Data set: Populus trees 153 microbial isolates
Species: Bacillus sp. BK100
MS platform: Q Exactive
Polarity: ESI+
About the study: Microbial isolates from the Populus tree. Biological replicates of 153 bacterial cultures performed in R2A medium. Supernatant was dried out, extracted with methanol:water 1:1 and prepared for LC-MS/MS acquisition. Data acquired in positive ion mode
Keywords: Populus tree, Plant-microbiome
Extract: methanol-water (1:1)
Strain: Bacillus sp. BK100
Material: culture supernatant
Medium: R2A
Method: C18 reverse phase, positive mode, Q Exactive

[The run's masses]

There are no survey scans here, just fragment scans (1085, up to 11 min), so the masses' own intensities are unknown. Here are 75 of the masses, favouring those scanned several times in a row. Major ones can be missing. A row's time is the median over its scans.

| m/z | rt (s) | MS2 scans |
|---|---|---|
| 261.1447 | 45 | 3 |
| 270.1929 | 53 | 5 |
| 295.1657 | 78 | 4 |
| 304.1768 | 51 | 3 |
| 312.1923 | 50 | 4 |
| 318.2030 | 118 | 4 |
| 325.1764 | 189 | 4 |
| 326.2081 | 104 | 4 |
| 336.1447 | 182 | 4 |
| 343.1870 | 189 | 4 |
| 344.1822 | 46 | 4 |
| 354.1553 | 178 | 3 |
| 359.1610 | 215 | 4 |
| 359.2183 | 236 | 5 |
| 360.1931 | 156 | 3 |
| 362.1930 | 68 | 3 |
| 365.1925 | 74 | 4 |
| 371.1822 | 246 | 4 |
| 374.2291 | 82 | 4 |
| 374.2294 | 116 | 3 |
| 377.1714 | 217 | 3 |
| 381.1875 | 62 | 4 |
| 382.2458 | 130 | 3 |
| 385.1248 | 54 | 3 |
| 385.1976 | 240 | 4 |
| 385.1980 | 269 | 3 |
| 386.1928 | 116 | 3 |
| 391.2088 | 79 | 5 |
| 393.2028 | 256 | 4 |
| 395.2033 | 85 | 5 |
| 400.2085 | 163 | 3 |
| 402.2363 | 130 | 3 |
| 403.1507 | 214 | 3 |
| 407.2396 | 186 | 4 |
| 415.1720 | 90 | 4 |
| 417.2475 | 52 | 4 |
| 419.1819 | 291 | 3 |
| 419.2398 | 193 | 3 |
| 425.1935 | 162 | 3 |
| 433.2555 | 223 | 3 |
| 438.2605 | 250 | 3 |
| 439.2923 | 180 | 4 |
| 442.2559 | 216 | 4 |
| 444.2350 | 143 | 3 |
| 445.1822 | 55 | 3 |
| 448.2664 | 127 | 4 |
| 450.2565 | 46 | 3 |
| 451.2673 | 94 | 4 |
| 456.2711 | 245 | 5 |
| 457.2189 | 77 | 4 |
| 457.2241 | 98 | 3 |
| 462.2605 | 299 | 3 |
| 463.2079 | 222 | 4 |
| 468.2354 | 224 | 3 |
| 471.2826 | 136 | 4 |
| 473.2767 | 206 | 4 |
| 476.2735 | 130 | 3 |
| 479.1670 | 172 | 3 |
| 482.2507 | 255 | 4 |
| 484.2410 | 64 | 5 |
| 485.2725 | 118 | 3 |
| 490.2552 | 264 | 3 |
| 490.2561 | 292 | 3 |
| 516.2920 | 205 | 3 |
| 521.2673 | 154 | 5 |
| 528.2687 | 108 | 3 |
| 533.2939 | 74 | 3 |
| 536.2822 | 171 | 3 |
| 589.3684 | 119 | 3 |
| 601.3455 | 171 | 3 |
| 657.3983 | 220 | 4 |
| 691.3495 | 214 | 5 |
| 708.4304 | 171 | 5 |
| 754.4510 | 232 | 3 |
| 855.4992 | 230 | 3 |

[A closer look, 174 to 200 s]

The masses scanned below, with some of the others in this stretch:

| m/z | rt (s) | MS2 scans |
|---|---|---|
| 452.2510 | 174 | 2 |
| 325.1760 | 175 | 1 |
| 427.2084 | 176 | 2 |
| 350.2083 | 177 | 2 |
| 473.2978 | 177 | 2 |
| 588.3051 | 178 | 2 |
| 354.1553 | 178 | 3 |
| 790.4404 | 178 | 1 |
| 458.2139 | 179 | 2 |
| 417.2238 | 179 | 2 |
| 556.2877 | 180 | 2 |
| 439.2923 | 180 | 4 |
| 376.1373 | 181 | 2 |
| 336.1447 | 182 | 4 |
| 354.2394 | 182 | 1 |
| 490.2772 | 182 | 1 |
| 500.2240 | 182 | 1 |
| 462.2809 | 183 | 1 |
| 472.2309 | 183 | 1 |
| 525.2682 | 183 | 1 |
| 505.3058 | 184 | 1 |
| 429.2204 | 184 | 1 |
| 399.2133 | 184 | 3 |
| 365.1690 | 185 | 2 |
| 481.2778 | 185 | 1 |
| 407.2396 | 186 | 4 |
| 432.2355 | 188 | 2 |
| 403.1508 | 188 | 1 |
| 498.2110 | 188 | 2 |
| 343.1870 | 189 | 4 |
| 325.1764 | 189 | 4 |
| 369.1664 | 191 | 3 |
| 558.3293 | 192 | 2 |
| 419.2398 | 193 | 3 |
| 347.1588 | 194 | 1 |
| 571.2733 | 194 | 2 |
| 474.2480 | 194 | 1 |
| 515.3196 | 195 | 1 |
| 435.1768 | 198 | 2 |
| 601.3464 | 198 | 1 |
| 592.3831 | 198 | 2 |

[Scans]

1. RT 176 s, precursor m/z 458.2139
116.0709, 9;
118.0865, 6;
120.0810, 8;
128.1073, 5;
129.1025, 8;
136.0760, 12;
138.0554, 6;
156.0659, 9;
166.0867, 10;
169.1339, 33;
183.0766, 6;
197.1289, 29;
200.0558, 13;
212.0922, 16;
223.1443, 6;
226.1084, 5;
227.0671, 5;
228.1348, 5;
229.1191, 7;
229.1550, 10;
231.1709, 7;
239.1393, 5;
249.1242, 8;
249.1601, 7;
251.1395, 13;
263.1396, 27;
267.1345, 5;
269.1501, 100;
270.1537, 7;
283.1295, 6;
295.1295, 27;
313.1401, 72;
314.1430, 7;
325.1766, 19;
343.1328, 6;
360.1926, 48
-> Ion C20H32N3O9+, likely [M+H]+ of C20H31N3O9; structure open. (p = 0.72).
Annotated peaks:
  360.1926 C19H26N3O4+
  325.1766 C16H25N2O5+
  313.1401 C14H21N2O6+
  295.1295 C14H19N2O5+
  283.1295 C13H19N2O5+
  269.1501 C13H21N2O4+
  267.1345 C13H19N2O4+
  263.1396 C14H19N2O3+
  251.1395 C13H19N2O3+
  249.1601 C14H21N2O2+
  249.1242 C13H17N2O3+
  239.1393 C12H19N2O3+
  231.1709 C11H23N2O3+
  229.1550 C11H21N2O3+
  229.1191 C10H17N2O4+
  228.1348 C10H18N3O3+
  227.0671 C9H11N2O5+
  226.1084 C11H16NO4+
  223.1443 C12H19N2O2+
  212.0922 C10H14NO4+
  200.0558 C8H10NO5+
  197.1289 C10H17N2O2+
  183.0766 C8H11N2O3+
  169.1339 C9H17N2O+
  166.0867 C9H12NO2+
  156.0659 C7H10NO3+
  138.0554 C7H8NO2+
  136.0760 C8H10NO+
  128.1073 C7H14NO+
  118.0865 C5H12NO2+
  116.0709 C5H10NO2+

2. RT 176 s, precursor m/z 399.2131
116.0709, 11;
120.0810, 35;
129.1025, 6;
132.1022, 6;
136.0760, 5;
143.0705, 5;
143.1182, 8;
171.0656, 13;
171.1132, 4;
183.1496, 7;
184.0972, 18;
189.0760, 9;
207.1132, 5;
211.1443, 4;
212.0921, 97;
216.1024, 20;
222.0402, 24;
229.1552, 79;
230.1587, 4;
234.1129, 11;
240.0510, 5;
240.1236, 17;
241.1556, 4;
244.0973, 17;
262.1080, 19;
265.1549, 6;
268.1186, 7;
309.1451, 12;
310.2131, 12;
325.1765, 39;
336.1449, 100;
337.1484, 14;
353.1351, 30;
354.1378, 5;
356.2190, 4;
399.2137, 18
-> Ion formula probably C19H31N2O7+. (p = 0.52).
Annotated peaks:
  399.2137 C19H31N2O7+ (precursor)
  336.1449 C17H22NO6+
  325.1765 C16H25N2O5+
  310.2131 C18H30O4+•
  309.1451 C15H21N2O5+
  268.1186 C13H18NO5+
  265.1549 C14H21N2O3+
  241.1556 C12H21N2O3+
  240.1236 C12H18NO4+
  240.0510 C10H10NO6+
  234.1129 C13H16NO3+
  229.1552 C11H21N2O3+
  216.1024 C13H14NO2+
  212.0921 C10H14NO4+
  211.1443 C11H19N2O2+
  207.1132 C11H15N2O2+
  189.0760 C8H13O5+
  184.0972 C9H14NO3+
  183.1496 C10H19N2O+
  171.1132 C8H15N2O2+
  171.0656 C8H11O4+
  143.1182 C7H15N2O+
  143.0705 C7H11O3+
  136.0760 C8H10NO+
  132.1022 C6H14NO2+
  116.0709 C5H10NO2+

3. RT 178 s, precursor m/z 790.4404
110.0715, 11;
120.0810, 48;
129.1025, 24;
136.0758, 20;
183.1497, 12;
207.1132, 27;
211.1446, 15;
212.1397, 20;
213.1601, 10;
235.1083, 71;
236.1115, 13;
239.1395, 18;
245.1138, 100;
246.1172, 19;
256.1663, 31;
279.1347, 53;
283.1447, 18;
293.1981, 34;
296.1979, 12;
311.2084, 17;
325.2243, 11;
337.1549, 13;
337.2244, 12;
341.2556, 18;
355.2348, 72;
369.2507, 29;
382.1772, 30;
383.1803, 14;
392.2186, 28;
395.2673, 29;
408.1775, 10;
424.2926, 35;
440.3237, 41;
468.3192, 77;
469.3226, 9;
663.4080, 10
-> By mass alone: 136.0758 C8H10NO+, 110.0715 C5H8N3+. Possible markers: 136.0758 (tyrosine immonium).

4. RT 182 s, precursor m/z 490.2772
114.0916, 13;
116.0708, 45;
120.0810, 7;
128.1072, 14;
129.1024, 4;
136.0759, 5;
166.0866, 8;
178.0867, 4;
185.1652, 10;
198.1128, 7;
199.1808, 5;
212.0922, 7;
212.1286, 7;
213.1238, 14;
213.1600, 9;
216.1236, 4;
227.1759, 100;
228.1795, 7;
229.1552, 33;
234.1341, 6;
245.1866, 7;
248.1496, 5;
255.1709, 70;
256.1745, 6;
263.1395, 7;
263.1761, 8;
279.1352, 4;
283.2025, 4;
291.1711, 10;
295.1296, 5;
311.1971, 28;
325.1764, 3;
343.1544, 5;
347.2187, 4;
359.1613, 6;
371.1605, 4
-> Ion formula probably C22H40N3O9+. The call may need more than this one scan. (p = 0.53).
Annotated peaks:
  359.1613 C19H23N2O5+
  343.1544 C20H23O5+
  311.1971 C16H27N2O4+
  283.2025 C15H27N2O3+
  263.1761 C15H23N2O2+
  263.1395 C14H19N2O3+
  255.1709 C13H23N2O3+
  248.1496 C11H22NO5+
  245.1866 C12H25N2O3+
  234.1341 C10H20NO5+
  229.1552 C11H21N2O3+
  227.1759 C12H23N2O2+
  213.1600 C11H21N2O2+
  213.1238 C10H17N2O3+
  212.1286 C11H18NO3+
  212.0922 C10H14NO4+
  199.1808 C11H23N2O+
  198.1128 C10H16NO3+
  185.1652 C10H21N2O+
  178.0867 C10H12NO2+
  166.0866 C9H12NO2+
  136.0759 C8H10NO+
  128.1072 C7H14NO+
  116.0708 C5H10NO2+
  114.0916 C6H12NO+

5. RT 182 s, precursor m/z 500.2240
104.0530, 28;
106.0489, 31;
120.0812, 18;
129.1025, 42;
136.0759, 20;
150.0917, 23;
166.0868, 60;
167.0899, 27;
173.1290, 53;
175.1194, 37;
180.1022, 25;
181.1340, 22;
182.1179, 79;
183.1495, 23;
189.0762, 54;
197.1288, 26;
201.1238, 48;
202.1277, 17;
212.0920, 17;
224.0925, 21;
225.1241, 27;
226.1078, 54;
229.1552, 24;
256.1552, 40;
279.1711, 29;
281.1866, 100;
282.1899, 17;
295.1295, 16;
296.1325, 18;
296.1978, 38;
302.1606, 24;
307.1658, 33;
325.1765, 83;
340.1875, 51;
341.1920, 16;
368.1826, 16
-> Losses from the precursor: C5H8O4 to 368.1826. By mass alone: 173.1290 C8H17N2O2+, 166.0868 C9H12NO2+, 150.0917 C9H12NO+, 136.0759 C8H10NO+. Possible markers: 136.0759 (tyrosine immonium). Ranked ion formulas (unconfirmed): C22H34N3O10+ 0.31.

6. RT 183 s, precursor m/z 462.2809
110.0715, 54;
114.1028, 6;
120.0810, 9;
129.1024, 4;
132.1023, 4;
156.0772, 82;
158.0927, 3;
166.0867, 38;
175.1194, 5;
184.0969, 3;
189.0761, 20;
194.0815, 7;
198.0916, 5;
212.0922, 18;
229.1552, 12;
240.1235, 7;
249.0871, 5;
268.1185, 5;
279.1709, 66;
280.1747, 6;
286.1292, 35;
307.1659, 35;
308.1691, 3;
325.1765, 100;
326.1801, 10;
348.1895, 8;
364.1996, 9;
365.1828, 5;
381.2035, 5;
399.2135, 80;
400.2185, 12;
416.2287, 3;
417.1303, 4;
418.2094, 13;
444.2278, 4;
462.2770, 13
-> By mass alone: 166.0867 C9H12NO2+, 156.0772 C6H10N3O2+, 114.1028 C5H12N3+, 110.0715 C5H8N3+. Possible markers: 110.0715 (histidine immonium).

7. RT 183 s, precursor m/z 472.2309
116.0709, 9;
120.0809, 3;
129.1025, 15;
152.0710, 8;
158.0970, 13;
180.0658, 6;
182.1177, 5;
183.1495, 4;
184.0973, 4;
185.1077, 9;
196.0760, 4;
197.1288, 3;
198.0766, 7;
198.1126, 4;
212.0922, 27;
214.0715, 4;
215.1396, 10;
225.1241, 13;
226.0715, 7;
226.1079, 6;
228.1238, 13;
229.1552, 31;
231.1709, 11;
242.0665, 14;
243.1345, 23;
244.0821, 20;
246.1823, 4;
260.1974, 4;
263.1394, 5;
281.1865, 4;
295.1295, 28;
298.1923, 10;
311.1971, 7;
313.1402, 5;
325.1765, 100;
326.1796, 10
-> Ion C21H34N3O9+, likely [M+H]+ of C21H33N3O9; structure open. (p = 0.86).
Annotated peaks:
  325.1765 C16H25N2O5+
  313.1402 C14H21N2O6+
  311.1971 C16H27N2O4+
  298.1923 C18H24N3O+
  295.1295 C14H19N2O5+
  263.1394 C14H19N2O3+
  244.0821 C10H14NO6+
  243.1345 C11H19N2O4+
  242.0665 C10H12NO6+
  231.1709 C11H23N2O3+
  229.1552 C11H21N2O3+
  228.1238 C11H18NO4+
  226.1079 C11H16NO4+
  226.0715 C10H12NO5+
  225.1241 C11H17N2O3+
  215.1396 C10H19N2O3+
  212.0922 C10H14NO4+
  198.1126 C10H16NO3+
  198.0766 C9H12NO4+
  185.1077 C12H13N2+
  184.0973 C9H14NO3+
  183.1495 C10H19N2O+
  182.1177 C10H16NO2+
  180.0658 C9H10NO3+
  158.0970 C11H12N+
  152.0710 C8H10NO2+
  116.0709 C5H10NO2+

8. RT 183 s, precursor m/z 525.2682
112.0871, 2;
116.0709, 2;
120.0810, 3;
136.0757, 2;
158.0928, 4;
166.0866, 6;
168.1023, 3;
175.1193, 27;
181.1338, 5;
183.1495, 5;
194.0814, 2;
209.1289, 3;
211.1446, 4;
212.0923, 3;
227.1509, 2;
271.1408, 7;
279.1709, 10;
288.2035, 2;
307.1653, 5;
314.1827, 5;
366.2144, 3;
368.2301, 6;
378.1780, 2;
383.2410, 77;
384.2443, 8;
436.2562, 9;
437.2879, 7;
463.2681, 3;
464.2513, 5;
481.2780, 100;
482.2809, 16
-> Losses from the precursor: CO2 to 481.2780. By mass alone: 166.0866 C9H12NO2+.

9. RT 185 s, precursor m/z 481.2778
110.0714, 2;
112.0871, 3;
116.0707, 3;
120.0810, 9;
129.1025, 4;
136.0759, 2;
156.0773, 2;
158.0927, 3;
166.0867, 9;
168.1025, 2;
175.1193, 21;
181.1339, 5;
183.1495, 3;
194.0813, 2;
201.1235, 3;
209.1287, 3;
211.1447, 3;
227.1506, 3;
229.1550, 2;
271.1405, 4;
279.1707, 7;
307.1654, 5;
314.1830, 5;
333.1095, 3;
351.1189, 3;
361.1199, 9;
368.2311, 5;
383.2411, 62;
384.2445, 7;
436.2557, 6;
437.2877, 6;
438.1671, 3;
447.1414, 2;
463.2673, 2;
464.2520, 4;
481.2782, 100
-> Losses from the precursor: CO2 to 437.2877, CH3NO to 436.2557. By mass alone: 166.0867 C9H12NO2+.

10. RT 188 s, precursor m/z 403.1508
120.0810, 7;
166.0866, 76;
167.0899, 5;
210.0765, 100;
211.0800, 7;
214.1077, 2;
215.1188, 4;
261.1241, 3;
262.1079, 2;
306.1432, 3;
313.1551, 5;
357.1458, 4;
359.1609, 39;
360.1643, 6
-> Ion C20H23N2O7+, likely [M+H]+ of C20H22N2O7; structure open. (p = 0.89). Class: Carboxylic acids and derivatives.
Annotated peaks:
  359.1609 C19H23N2O5+
  313.1551 C18H21N2O3+
  215.1188 C13H15N2O+
  210.0765 C10H12NO4+
  166.0866 C9H12NO2+

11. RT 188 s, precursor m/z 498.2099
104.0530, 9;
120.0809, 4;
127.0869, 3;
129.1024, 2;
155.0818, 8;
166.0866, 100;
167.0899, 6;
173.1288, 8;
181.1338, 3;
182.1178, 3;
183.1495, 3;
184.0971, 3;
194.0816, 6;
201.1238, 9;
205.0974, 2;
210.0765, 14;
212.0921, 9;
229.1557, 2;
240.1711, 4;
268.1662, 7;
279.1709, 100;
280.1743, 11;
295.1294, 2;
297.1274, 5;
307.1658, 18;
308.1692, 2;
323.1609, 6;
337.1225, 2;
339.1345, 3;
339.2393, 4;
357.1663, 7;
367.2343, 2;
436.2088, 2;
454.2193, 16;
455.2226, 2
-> Losses from the precursor: CO2 to 454.2193. By mass alone: 173.1288 C8H17N2O2+, 166.0866 C9H12NO2+, 155.0818 C7H11N2O2+.

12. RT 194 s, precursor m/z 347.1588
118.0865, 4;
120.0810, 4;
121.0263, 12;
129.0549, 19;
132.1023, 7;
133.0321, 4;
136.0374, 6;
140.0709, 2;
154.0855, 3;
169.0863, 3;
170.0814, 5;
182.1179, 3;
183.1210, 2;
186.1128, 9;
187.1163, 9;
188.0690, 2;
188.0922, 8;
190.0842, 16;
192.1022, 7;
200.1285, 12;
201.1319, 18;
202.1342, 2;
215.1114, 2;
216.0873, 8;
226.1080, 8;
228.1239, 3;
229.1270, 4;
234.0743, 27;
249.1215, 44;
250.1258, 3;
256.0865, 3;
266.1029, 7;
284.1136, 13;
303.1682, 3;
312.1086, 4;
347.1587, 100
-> Ion C16H24N2NaO5+, likely [M+Na]+ of C16H24N2O5; structure open. (p = 0.85).
Annotated peaks:
  347.1587 C16H24N2NaO5+ (precursor)
  303.1682 C15H24N2NaO3+
  266.1029 C13H16NO5+
  249.1215 C11H18N2NaO3+
  234.0743 C10H13NNaO4+
  228.1239 C11H18NO4+
  226.1080 C11H16NO4+
  216.0873 C9H14NO5+
  200.1285 C10H18NO3+
  192.1022 C11H14NO2+
  190.0842 C9H13NNaO2+
  188.0922 C8H14NO4+
  188.0690 C9H11NNaO2+
  186.1128 C9H16NO3+
  182.1179 C10H16NO2+
  170.0814 C8H12NO3+
  169.0863 C9H13O3+
  154.0855 C8H12NO2+
  140.0709 C7H10NO2+
  136.0374 C5H7NNaO2+
  132.1023 C6H14NO2+
  129.0549 C6H9O3+
  121.0263 C5H6NaO2+
  118.0865 C5H12NO2+

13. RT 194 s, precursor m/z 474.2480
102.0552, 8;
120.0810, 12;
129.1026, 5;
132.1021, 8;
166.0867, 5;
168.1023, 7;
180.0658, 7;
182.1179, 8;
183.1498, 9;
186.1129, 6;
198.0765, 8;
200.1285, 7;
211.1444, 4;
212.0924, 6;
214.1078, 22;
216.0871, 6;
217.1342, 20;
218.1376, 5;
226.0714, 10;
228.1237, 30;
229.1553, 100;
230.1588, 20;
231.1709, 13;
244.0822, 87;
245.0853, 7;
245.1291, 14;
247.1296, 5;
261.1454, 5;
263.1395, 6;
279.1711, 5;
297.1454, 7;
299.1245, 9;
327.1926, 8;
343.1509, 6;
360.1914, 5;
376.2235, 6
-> By mass alone: 168.1023 C9H14NO2+, 132.1021 C6H14NO2+, 102.0552 C4H8NO2+.

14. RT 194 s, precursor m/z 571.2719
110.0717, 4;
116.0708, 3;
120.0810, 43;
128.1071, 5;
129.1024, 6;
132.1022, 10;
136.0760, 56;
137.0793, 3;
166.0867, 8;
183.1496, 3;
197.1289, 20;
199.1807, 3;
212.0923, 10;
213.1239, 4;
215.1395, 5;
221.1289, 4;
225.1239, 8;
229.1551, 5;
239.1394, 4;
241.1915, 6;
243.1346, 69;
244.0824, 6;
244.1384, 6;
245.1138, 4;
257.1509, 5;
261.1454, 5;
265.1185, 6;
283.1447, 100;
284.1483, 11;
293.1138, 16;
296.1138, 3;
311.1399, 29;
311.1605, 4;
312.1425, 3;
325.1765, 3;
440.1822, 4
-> By mass alone: 166.0867 C9H12NO2+, 136.0760 C8H10NO+, 132.1022 C6H14NO2+, 128.1071 C7H14NO+. Possible markers: 136.0760 (tyrosine immonium).

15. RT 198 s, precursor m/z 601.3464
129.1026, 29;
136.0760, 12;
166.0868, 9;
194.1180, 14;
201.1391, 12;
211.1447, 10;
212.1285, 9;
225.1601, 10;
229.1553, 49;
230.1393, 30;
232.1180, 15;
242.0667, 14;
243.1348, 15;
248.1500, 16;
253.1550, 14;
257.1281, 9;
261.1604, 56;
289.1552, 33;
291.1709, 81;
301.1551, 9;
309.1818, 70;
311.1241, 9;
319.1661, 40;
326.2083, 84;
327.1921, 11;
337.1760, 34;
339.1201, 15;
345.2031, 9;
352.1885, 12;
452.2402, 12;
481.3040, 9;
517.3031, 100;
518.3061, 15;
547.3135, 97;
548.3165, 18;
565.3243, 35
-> Ion C28H49N4O10+, likely [M+H]+ of C28H48N4O10; structure open. (p = 0.70).
Annotated peaks:
  565.3243 C28H45N4O8+
  547.3135 C28H43N4O7+
  452.2402 C22H34N3O7+
  352.1885 C19H28O6+•
  345.2031 C16H29N2O6+
  339.1201 C15H19N2O7+
  337.1760 C17H25N2O5+
  327.1921 C16H27N2O5+
  326.2083 C16H28N3O4+
  319.1661 C17H23N2O4+
  311.1241 C14H19N2O6+
  309.1818 C16H25N2O4+
  301.1551 C17H21N2O3+
  291.1709 C16H23N2O3+
  289.1552 C16H21N2O3+
  261.1604 C15H21N2O2+
  257.1281 C15H17N2O2+
  253.1550 C13H21N2O3+
  248.1500 C11H22NO5+
  243.1348 C11H19N2O4+
  242.0667 C10H12NO6+
  232.1180 C10H18NO5+
  230.1393 C11H20NO4+
  229.1553 C11H21N2O3+
  225.1601 C12H21N2O2+
  212.1285 C11H18NO3+
  211.1447 C11H19N2O2+
  201.1391 C13H17N2+
  194.1180 C11H16NO2+
  166.0868 C9H12NO2+
  136.0760 C8H10NO+

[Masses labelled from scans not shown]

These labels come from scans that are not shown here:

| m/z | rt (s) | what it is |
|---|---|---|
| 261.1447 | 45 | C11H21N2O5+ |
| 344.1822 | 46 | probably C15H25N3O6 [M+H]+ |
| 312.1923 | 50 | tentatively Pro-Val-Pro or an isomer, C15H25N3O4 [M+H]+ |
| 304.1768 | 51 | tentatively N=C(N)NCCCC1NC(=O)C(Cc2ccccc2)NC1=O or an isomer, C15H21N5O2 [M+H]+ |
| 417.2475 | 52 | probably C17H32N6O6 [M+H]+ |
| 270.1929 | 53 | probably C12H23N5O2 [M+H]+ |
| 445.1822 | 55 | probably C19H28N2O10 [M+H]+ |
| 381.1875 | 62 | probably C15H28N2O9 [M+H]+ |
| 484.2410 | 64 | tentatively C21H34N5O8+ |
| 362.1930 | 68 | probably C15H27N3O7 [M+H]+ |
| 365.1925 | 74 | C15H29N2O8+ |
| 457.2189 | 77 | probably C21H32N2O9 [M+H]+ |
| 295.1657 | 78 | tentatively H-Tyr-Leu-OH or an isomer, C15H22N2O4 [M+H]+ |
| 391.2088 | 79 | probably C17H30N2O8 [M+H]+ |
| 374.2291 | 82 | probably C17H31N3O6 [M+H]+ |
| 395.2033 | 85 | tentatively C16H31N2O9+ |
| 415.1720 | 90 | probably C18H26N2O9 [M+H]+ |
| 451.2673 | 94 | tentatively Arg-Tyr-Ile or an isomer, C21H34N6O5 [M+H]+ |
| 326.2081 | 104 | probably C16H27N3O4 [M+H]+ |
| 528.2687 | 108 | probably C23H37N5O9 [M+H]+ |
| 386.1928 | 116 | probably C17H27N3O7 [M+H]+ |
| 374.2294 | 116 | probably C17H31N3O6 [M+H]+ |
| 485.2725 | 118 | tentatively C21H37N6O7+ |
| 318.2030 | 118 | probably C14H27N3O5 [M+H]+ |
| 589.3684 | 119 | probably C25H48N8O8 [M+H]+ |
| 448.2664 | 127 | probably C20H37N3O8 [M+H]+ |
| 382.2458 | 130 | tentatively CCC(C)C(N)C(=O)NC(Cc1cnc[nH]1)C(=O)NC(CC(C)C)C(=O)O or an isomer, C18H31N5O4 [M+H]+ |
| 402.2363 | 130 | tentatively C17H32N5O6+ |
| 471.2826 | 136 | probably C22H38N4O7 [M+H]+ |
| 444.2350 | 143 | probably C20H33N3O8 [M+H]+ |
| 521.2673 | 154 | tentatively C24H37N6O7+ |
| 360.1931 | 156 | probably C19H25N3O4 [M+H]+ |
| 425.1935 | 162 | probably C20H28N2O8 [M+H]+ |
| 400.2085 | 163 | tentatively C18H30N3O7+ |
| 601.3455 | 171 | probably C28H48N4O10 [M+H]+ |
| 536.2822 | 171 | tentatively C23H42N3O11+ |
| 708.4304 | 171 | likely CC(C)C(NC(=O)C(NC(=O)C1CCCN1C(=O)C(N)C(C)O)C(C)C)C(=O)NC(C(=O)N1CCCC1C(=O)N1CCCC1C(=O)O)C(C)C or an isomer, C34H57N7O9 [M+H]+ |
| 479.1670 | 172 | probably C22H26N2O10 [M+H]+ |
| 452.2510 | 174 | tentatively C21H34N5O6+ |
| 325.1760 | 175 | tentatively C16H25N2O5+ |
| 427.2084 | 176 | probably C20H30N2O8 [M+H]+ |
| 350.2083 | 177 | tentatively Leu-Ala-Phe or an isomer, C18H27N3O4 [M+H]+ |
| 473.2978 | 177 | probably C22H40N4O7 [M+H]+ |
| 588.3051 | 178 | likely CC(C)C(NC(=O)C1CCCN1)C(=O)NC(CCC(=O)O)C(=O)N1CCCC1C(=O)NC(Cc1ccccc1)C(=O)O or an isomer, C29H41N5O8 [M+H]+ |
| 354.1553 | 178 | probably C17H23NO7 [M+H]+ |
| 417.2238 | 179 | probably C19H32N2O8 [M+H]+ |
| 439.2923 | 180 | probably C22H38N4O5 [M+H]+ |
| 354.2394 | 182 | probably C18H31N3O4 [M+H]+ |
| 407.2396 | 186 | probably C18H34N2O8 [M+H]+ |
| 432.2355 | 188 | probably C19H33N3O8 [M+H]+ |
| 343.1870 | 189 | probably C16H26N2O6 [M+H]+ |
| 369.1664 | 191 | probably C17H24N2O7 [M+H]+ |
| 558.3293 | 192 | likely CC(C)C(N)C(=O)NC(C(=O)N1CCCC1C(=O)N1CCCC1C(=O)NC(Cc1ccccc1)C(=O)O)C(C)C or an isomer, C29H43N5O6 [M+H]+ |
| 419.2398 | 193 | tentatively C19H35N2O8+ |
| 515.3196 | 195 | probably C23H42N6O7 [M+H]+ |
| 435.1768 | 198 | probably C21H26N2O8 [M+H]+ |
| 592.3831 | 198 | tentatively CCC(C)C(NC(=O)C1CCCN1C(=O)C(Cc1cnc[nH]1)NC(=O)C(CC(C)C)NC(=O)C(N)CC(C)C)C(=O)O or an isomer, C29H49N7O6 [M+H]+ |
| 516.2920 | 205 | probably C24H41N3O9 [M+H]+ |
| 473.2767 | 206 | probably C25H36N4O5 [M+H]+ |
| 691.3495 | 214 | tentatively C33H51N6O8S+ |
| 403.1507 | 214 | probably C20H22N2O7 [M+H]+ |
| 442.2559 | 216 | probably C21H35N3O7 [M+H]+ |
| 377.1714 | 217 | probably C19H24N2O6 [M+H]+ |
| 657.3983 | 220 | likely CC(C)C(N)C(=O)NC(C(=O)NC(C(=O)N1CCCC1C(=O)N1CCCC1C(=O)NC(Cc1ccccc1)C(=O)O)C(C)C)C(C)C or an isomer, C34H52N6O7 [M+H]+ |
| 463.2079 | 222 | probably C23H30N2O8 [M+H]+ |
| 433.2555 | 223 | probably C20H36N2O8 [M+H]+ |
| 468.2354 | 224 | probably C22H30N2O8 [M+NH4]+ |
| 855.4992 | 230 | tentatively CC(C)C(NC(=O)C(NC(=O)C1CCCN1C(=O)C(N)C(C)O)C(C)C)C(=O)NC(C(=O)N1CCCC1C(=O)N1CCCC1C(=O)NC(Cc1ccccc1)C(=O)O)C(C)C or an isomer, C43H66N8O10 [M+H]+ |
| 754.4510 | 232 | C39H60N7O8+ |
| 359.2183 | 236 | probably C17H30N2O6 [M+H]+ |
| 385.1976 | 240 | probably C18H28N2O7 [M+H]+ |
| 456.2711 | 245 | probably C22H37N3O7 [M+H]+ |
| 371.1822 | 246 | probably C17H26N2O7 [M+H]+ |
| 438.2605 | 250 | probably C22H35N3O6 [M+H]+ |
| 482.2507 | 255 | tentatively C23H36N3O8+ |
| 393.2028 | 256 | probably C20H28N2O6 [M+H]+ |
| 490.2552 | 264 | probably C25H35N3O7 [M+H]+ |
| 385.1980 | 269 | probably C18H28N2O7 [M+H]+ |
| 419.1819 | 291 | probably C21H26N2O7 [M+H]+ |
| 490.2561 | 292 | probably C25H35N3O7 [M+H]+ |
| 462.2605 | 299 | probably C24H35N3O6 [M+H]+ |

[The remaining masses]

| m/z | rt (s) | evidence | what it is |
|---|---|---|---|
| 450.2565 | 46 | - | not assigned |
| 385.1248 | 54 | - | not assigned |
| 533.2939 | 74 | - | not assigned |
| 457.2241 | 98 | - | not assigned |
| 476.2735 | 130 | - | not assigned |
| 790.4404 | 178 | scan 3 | not assigned |
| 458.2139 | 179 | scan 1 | probably C20H31N3O9 [M+H]+ |
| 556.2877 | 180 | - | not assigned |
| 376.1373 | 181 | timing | probably [M+Na]+ of the molecule that gives 354.1553 (C17H23NO7) |
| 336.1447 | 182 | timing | probably [M+H-H2O]+ of the molecule that gives 354.1553 (C17H23NO7) |
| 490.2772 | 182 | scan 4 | tentatively C22H40N3O9+ |
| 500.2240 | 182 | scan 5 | not assigned |
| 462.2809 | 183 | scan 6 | not assigned |
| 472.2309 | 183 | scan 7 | probably C21H33N3O9 [M+H]+ |
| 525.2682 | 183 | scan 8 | not assigned |
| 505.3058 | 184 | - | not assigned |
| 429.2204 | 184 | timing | probably [M+Na]+ of the molecule that gives 407.2396 (C18H34N2O8) |
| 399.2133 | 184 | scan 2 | tentatively C19H31N2O7+ |
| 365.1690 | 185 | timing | probably [M+Na]+ of the molecule that gives 343.1870 (C16H26N2O6) |
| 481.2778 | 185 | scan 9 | not assigned |
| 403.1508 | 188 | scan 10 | probably C20H22N2O7 [M+H]+ |
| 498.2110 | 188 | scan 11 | not assigned |
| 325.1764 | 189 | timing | probably [M+H]+ of the molecule that gives 347.1588 (C16H24N2O5) |
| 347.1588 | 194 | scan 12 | probably C16H24N2O5 [M+Na]+ |
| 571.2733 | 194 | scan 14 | not assigned |
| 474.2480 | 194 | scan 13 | not assigned |
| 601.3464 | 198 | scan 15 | probably C28H48N4O10 [M+H]+ |
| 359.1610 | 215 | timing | probably [M+H-H2O]+ of the molecule that gives 377.1714 (C19H24N2O6) |

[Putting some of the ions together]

- At 178 s, 3 masses probably come from one molecule, C17H23NO7: 354.1553 [M+H]+, 376.1373 [M+Na]+ and 336.1447 [M+H-H2O]+.
- At 186 s, 2 masses probably come from one molecule, C18H34N2O8: 407.2396 [M+H]+ and 429.2204 [M+Na]+.
- At 189 s, 2 masses probably come from one molecule, C16H26N2O6: 343.1870 [M+H]+ and 365.1690 [M+Na]+.
- At 194 s, 2 masses probably come from one molecule, C16H24N2O5: 347.1588 [M+Na]+ and 325.1764 [M+H]+.
- At 217 s, 2 masses probably come from one molecule, C19H24N2O6: 377.1714 [M+H]+ and 359.1610 [M+H-H2O]+.